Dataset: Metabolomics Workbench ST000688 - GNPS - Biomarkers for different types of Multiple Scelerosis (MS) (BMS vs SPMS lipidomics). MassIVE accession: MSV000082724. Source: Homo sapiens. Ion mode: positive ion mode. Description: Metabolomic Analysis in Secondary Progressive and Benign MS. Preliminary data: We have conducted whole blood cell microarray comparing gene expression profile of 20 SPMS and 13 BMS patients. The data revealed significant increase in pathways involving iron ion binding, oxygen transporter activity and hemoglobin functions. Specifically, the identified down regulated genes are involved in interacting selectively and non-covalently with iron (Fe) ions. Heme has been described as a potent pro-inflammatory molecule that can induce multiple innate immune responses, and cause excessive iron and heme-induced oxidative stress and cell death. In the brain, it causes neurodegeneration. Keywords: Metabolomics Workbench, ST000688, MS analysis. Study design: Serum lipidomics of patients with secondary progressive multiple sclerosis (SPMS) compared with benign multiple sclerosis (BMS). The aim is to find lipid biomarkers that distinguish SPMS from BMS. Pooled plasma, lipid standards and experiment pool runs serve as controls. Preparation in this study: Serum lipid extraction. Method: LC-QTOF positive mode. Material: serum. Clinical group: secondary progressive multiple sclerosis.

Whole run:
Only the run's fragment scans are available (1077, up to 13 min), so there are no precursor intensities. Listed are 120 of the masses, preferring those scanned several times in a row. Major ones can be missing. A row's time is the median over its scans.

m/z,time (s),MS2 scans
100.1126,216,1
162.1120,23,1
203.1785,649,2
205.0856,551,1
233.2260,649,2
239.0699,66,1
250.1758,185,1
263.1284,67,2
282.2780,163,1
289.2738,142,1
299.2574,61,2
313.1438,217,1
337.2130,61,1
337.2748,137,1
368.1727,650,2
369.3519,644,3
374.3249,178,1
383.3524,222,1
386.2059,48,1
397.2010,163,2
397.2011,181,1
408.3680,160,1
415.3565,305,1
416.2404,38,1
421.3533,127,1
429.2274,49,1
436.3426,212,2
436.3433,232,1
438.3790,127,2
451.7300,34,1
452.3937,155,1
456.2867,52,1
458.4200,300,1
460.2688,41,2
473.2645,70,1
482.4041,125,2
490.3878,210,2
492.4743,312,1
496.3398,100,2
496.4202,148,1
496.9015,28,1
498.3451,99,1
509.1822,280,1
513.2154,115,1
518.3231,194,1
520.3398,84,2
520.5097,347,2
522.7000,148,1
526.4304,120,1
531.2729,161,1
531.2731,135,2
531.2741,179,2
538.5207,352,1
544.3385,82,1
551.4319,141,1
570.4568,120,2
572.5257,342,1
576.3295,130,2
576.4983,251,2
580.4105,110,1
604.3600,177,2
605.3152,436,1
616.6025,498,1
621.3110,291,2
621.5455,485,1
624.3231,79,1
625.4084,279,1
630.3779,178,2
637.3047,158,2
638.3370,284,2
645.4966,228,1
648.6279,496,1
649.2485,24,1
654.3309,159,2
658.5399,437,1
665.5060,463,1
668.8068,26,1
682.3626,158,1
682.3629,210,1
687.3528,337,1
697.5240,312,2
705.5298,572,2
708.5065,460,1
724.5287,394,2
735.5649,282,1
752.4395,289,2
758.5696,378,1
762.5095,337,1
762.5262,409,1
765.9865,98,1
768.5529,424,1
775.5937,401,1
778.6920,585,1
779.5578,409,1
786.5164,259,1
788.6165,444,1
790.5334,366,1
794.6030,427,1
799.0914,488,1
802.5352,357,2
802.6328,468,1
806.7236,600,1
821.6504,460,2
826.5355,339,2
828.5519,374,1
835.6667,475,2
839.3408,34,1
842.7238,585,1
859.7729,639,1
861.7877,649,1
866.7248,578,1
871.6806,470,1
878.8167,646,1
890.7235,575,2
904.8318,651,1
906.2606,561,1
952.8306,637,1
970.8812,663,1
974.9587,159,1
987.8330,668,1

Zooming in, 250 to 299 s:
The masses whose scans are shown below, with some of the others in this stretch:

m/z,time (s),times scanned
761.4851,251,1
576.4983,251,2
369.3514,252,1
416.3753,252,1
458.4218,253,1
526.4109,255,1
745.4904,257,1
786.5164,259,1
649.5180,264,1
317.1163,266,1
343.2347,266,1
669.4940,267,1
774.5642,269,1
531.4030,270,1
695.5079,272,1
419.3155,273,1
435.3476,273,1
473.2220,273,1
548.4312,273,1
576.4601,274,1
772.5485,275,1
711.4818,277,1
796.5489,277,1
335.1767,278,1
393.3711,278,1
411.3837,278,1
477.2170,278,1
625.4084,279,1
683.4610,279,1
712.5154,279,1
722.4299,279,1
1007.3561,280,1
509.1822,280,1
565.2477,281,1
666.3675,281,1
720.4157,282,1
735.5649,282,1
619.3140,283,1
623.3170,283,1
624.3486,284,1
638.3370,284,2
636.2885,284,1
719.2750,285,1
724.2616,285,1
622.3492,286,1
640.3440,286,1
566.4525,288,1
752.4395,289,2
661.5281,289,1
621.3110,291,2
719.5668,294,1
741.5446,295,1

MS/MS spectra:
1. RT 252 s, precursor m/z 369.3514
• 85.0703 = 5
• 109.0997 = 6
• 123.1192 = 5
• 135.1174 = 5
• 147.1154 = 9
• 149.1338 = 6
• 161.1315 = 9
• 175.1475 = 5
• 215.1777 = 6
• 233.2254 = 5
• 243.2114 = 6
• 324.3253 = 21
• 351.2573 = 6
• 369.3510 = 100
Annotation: Ion formula C27H45+; adduct and structure open. This scan alone may not settle the call.

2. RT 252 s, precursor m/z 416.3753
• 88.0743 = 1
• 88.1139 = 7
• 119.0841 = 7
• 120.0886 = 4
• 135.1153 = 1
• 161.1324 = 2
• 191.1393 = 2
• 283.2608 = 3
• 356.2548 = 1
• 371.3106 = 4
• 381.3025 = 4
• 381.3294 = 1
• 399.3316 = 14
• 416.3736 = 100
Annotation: Best ion formula, uncertain: C24H50NO4+. This scan alone may not settle the call.

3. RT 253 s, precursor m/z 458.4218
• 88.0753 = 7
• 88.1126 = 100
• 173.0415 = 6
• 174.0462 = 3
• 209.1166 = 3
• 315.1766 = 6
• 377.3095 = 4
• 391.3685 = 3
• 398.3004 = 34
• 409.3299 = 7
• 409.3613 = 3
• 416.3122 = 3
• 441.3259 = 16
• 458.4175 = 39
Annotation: Fragments with one fitting formula: 88.1126 C5H14N+, 88.0753 C4H10NO+.

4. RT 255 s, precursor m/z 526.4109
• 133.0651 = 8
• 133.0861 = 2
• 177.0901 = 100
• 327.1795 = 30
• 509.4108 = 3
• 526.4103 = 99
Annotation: Candidate ion formulas, none certain: C30H56NO6+, score 0.63. If C30H56NO6+: peaks explained: 327.1795 C17H27O6+, 177.0901 C11H13O2+, 133.0651 C9H9O+.

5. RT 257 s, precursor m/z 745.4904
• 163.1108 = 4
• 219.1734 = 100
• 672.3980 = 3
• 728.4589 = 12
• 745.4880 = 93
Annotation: Tentatively CC(C)(C)c1cc(Cn2c(=O)n(Cc3cc(C(C)(C)C)c(O)c(C(C)(C)C)c3)c(=O)n(Cc3cc(C(C)(C)C)c(O)c(C(C)(C)C)c3)c2=O)ccc1O (C44H61N3O6, [M+NH4]+). Likely class: Benzene and substituted derivatives.
Annotated peaks:
163.1108 C11H15O+
219.1734 C15H23O+
728.4589 C44H62N3O6+ (NH3 lost)
745.4880 precursor
Candidates for C44H61N3O6 [M+NH4]+, with the chance of each:
CC(C)(C)c1cc(Cn2c(=O)n(Cc3cc(C(C)(C)C)c(O)c(C(C)(C)C)c3)c(=O)n(Cc3cc(C(C)(C)C)c(O)c(C(C)(C)C)c3)c2=O)ccc1O, p=67%
other, p=33%

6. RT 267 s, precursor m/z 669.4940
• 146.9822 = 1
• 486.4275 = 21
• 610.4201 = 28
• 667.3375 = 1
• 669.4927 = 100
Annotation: Tentatively the lipid SM 30:1;O2 (C35H71N2O6P, [M+Na]+).
Annotated peaks:
610.4201 C32H62NNaO6P+ (C3H9N lost)
669.4927 precursor

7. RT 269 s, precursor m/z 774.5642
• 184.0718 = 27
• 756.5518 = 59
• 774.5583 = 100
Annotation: Probably PC 34:2;O, C42H80NO9P, as [M+H]+.
Annotated peaks:
756.5518 C42H79NO8P+ (H2O lost)
774.5583 precursor

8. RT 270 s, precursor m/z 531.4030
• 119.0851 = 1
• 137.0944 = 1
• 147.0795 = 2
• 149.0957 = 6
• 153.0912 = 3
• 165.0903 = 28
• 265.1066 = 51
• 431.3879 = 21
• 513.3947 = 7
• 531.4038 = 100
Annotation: [M+H]+ of vitamin e succinate (C33H54O5); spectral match. C(CCC(C)CCCC1(C)CCc2c(C)c(OC(=O)CCC(=O)O)c(C)c(C)c2O1)C(C)CCCC(C)C The spectrum does not place double bonds or branches. Belongs to Prenol lipids.
Annotated peaks:
147.0795 C10H11O+
149.0957 C10H13O+
153.0912 C9H13O2+
165.0903 C10H13O2+
265.1066 C14H17O5+
431.3879 C29H51O2+
513.3947 C33H53O4+ (H2O lost)
531.4038 precursor

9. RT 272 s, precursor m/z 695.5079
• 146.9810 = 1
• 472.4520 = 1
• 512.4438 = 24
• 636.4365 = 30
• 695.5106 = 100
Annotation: [M+Na]+ of SM 32:2;O2, C37H73N2O6P.
Annotated peaks:
636.4365 C34H64NNaO6P+ (C3H9N lost)
695.5106 precursor

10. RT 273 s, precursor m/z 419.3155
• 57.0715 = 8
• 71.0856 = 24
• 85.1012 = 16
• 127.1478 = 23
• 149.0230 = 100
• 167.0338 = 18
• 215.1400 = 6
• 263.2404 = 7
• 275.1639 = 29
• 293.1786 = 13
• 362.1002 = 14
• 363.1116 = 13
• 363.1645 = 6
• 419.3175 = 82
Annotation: Ion formula C26H43O4+; adduct and structure open. Likely class: Benzene and substituted derivatives. This scan alone may not settle the call.
Annotated peaks:
71.0856 C5H11+
85.1012 C6H13+
127.1478 C9H19+
149.0230 C8H5O3+
167.0338 C8H7O4+
275.1639 C17H23O3+
419.3175 precursor

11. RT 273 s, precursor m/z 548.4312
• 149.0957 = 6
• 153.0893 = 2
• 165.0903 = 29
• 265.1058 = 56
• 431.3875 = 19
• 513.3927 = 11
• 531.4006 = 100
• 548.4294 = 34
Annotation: Comes out with scan 8, and the two masses fit one molecule, C33H54O5, as [M+H]+ there and [M+NH4]+ here. vitamin e succinate, Cc1c(C)c2c(c(C)c1OC(=O)CCC(=O)O)CCC(C)(CCCC(C)CCCC(C)CCCC(C)C)O2 or a close isomer (C33H54O5, [M+NH4]+). Likely class: Prenol lipids.
Annotated peaks:
149.0957 C10H13O+
165.0903 C10H13O2+
265.1058 C14H17O5+
431.3875 C29H51O2+
513.3927 C33H53O4+ (H2O + NH3 lost)
531.4006 C33H55O5+ (NH3 lost)
548.4294 precursor

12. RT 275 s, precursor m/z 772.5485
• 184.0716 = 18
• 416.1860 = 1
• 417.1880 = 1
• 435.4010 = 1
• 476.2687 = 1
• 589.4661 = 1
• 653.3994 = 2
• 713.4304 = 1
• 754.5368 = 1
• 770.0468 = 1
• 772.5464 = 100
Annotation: Best ion formula, uncertain: C42H79NO9P+. This scan alone may not settle the call.

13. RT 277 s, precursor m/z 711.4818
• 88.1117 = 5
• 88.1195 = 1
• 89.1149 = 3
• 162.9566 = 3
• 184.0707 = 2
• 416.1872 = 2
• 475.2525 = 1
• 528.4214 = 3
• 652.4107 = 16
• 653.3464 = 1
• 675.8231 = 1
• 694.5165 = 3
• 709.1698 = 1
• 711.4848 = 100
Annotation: Appears at about the same time as scan 9, and the two masses fit one molecule, C37H73N2O6P, as [M+Na]+ there and [M+K]+ here. From this scan alone: Mass differences fit C3H9N to 652.4107. Fragments with one fitting formula: 88.1117 C5H14N+.

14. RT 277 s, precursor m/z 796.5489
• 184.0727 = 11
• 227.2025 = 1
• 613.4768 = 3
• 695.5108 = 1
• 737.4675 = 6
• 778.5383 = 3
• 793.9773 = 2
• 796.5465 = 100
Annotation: Best ion formula, uncertain: C44H79NO9P+.
Annotated peaks:
184.0727 C5H15NO4P+
778.5383 C44H77NO8P+ (H2O lost)
796.5465 precursor

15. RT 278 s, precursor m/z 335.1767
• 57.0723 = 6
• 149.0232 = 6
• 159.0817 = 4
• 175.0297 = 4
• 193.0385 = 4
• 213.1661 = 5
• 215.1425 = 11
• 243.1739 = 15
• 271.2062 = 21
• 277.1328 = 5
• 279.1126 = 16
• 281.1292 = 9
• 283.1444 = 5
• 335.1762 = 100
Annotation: Mass differences fit C4H8 to 279.1126. Candidate ion formulas, none certain: C19H28O3P+, score 0.12; C20H28ClO2+, score 0.10.

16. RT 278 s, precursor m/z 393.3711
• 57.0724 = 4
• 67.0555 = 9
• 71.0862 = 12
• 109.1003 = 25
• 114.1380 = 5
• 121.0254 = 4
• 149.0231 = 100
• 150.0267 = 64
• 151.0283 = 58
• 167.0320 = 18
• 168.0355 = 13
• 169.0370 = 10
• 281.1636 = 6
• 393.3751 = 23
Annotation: Best ion formula, uncertain: C26H49O2+. This ion alone may not settle the call. Some main peaks are unassigned, so the spectrum may be mixed.

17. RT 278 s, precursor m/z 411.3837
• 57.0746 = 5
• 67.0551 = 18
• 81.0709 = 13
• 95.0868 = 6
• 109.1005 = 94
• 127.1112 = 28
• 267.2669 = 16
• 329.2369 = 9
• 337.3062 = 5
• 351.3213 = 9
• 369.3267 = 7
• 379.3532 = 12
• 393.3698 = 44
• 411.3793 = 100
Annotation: Candidate ion formulas, none certain: C26H51O3+, score 0.95. The first would be C26H50O3 as [M+H]+. If C26H51O3+: fragments: 393.3698 C26H49O2+, 267.2669 C18H35O+, 127.1112 C8H15O+, 109.1005 C8H13+, 67.0551 C5H7+.

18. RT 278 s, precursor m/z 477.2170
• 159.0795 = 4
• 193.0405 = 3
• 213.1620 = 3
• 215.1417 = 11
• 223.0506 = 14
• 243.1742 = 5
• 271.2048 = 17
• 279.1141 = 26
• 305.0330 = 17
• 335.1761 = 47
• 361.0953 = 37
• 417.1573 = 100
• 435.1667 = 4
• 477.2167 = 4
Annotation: Candidate ion formulas, none certain: C31H29N2O3+, score 0.25.

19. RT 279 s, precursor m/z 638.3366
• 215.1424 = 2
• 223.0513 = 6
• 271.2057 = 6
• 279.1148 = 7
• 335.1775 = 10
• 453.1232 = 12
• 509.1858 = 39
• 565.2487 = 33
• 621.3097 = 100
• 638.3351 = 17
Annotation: Best ion formula, uncertain: C33H54NO7P2+.
Annotated peaks:
223.0513 C11H12O3P+
271.2057 C19H27O+
453.1232 C21H27O7P2+
509.1858 C25H35O7P2+
565.2487 C29H43O7P2+ (C4H11N lost)
621.3097 C33H51O7P2+ (NH3 lost)
638.3351 precursor
Candidates for C33H50O7P2 [M+NH4]+, with the chance of each:
CC(C)(C)c1ccc(OP2OCC3(CO2)COP(=O)(Oc2ccc(C(C)(C)C)cc2C(C)(C)C)OC3)c(C(C)(C)C)c1, p=39%
other, p=61%

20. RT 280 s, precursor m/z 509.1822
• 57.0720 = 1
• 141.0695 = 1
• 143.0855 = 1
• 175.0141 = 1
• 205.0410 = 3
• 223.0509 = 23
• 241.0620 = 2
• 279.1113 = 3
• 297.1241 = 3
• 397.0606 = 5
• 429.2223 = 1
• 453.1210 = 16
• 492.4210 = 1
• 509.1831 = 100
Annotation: Reads as metal adduct ion.

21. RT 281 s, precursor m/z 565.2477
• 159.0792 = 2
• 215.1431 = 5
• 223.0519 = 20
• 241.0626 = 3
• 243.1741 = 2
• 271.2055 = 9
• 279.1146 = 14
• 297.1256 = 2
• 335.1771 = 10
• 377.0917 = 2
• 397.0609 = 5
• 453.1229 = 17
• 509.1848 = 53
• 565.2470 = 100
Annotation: Best ion formula, uncertain: C29H43O7P2+.
Annotated peaks:
215.1431 C15H19O+
223.0519 C11H12O3P+
241.0626 C11H14O4P+
271.2055 C19H27O+
279.1146 C15H20O3P+
397.0609 C17H19O7P2+
453.1229 C21H27O7P2+
509.1848 C25H35O7P2+ (C4H8 lost)
565.2470 precursor

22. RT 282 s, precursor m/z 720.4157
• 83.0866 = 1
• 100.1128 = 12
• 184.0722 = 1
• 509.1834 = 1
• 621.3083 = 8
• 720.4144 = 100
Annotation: Fragments with one fitting formula: 100.1128 C6H14N+. Candidate ion formulas, none certain: C35H62NO14+, score 0.09.

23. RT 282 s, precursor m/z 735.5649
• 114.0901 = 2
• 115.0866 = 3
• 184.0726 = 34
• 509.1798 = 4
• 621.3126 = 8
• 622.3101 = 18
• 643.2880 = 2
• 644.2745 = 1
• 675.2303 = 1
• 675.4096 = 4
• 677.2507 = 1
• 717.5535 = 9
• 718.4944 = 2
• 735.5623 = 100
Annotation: Mass differences fit H2O to 717.5535. Fragments with one fitting formula: 115.0866 C5H11N2O+.

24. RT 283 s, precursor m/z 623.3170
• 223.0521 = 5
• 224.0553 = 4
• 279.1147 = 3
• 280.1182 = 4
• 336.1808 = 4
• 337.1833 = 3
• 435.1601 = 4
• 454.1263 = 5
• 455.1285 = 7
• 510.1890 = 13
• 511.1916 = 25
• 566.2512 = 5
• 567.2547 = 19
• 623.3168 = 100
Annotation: Best ion formula, uncertain: C33H51O7P2+. The selected precursor is its M+2 isotope peak.

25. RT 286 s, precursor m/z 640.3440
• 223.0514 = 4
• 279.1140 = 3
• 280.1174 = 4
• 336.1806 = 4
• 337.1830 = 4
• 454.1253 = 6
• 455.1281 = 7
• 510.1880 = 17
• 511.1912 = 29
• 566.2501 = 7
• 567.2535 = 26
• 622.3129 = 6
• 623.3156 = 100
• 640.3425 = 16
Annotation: Mass differences fit NH3 to 623.3156. Candidate ion formulas, none certain: C34H51NNaO9+, score 0.82. The first would be C34H51NO9 as [M+Na]+. If C34H51NNaO9+: assigned product ions: 623.3156 C34H48NaO9+, 567.2535 C30H40NaO9+, 511.1912 C26H32NaO9+, 455.1281 C22H24NaO9+, 336.1806 C18H26NO5+.

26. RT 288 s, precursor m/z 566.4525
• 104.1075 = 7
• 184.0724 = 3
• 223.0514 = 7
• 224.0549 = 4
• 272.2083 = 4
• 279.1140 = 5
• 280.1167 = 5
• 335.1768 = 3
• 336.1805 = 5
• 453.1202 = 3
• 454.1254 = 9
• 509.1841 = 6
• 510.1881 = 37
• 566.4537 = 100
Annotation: Best ion formula, uncertain: C30H65NO6P+.

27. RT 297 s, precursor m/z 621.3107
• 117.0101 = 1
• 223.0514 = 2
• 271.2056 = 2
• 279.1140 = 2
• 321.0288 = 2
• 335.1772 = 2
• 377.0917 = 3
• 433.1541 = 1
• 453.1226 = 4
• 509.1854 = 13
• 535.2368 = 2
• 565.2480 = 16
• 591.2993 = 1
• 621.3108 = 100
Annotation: Ion C33H51O7P2+, likely [M+H]+ of C33H50O7P2; structure open. Likely class: Benzene and substituted derivatives.
Annotated peaks:
223.0514 C11H12O3P+
271.2056 C19H27O+
279.1140 C15H20O3P+
377.0917 C15H23O7P2+
433.1541 C19H31O7P2+
453.1226 C21H27O7P2+
509.1854 C25H35O7P2+
535.2368 C28H41O6P2+ (C5H10O lost)
565.2480 C29H43O7P2+ (C4H8 lost)
591.2993 C32H49O6P2+ (CH2O lost)
621.3108 precursor

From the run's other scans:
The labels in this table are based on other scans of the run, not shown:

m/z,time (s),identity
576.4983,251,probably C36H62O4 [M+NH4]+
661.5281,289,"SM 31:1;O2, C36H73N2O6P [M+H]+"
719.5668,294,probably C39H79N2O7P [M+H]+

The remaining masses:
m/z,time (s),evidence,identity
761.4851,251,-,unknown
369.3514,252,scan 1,probably C27H45+
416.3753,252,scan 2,tentatively C24H50NO4+
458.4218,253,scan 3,unknown
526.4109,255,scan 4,unknown
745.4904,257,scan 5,"tentatively CC(C)(C)c1cc(Cn2c(=O)n(Cc3cc(C(C)(C)C)c(O)c(C(C)(C)C)c3)c(=O)n(Cc3cc(C(C)(C)C)c(O)c(C(C)(C)C)c3)c2=O)ccc1O, C44H61N3O6 [M+NH4]+, usually a lab contaminant"
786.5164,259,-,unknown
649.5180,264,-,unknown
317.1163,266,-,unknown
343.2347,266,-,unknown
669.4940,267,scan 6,"tentatively SM 30:1;O2, C35H71N2O6P [M+Na]+"
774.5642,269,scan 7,"likely PC 34:2;O, C42H80NO9P [M+H]+"
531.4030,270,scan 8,"putatively vitamin e succinate or an isomer, C33H54O5 [M+H]+"
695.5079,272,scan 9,"SM 32:2;O2, C37H73N2O6P [M+Na]+"
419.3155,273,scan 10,probably C26H43O4+
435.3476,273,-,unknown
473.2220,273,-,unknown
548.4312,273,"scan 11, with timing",probably [M+NH4]+ of the molecule that gives 531.4030 (putatively vitamin e succinate or an isomer)
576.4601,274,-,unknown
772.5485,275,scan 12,tentatively C42H79NO9P+
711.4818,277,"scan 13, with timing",probably [M+K]+ of the molecule that gives 695.5079 (SM 32:2;O2)
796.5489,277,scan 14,tentatively C44H79NO9P+
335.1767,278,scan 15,unknown
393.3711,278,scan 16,tentatively C26H49O2+ (the spectrum may be mixed)
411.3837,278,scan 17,unknown
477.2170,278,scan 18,unknown
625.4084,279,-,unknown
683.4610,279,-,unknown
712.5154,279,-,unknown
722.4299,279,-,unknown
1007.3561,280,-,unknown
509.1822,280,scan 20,probably a metal adduct ion
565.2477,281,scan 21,tentatively C29H43O7P2+
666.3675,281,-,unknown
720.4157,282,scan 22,unknown
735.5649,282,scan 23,unknown
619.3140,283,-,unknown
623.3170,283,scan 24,perhaps an isotope peak of C33H51O7P2+
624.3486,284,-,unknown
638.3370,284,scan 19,tentatively C33H54NO7P2+
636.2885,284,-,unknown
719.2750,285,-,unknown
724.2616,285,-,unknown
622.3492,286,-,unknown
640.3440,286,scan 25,unknown
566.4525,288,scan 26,tentatively C30H65NO6P+
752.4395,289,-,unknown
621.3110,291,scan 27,probably C33H50O7P2 [M+H]+
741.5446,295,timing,probably [M+Na]+ of the molecule that gives 719.5668 (C39H79N2O7P)

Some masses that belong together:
- At 270 s, 2 masses probably come from one molecule, putatively vitamin e succinate or an isomer (C33H54O5): 531.4030 [M+H]+ and 548.4312 [M+NH4]+.
- At 272 s, 2 masses probably come from one molecule, SM 32:2;O2 (C37H73N2O6P): 695.5079 [M+Na]+ and 711.4818 [M+K]+.
- At 294 s, 2 masses probably come from one molecule, C39H79N2O7P: 719.5668 [M+H]+ and 741.5446 [M+Na]+.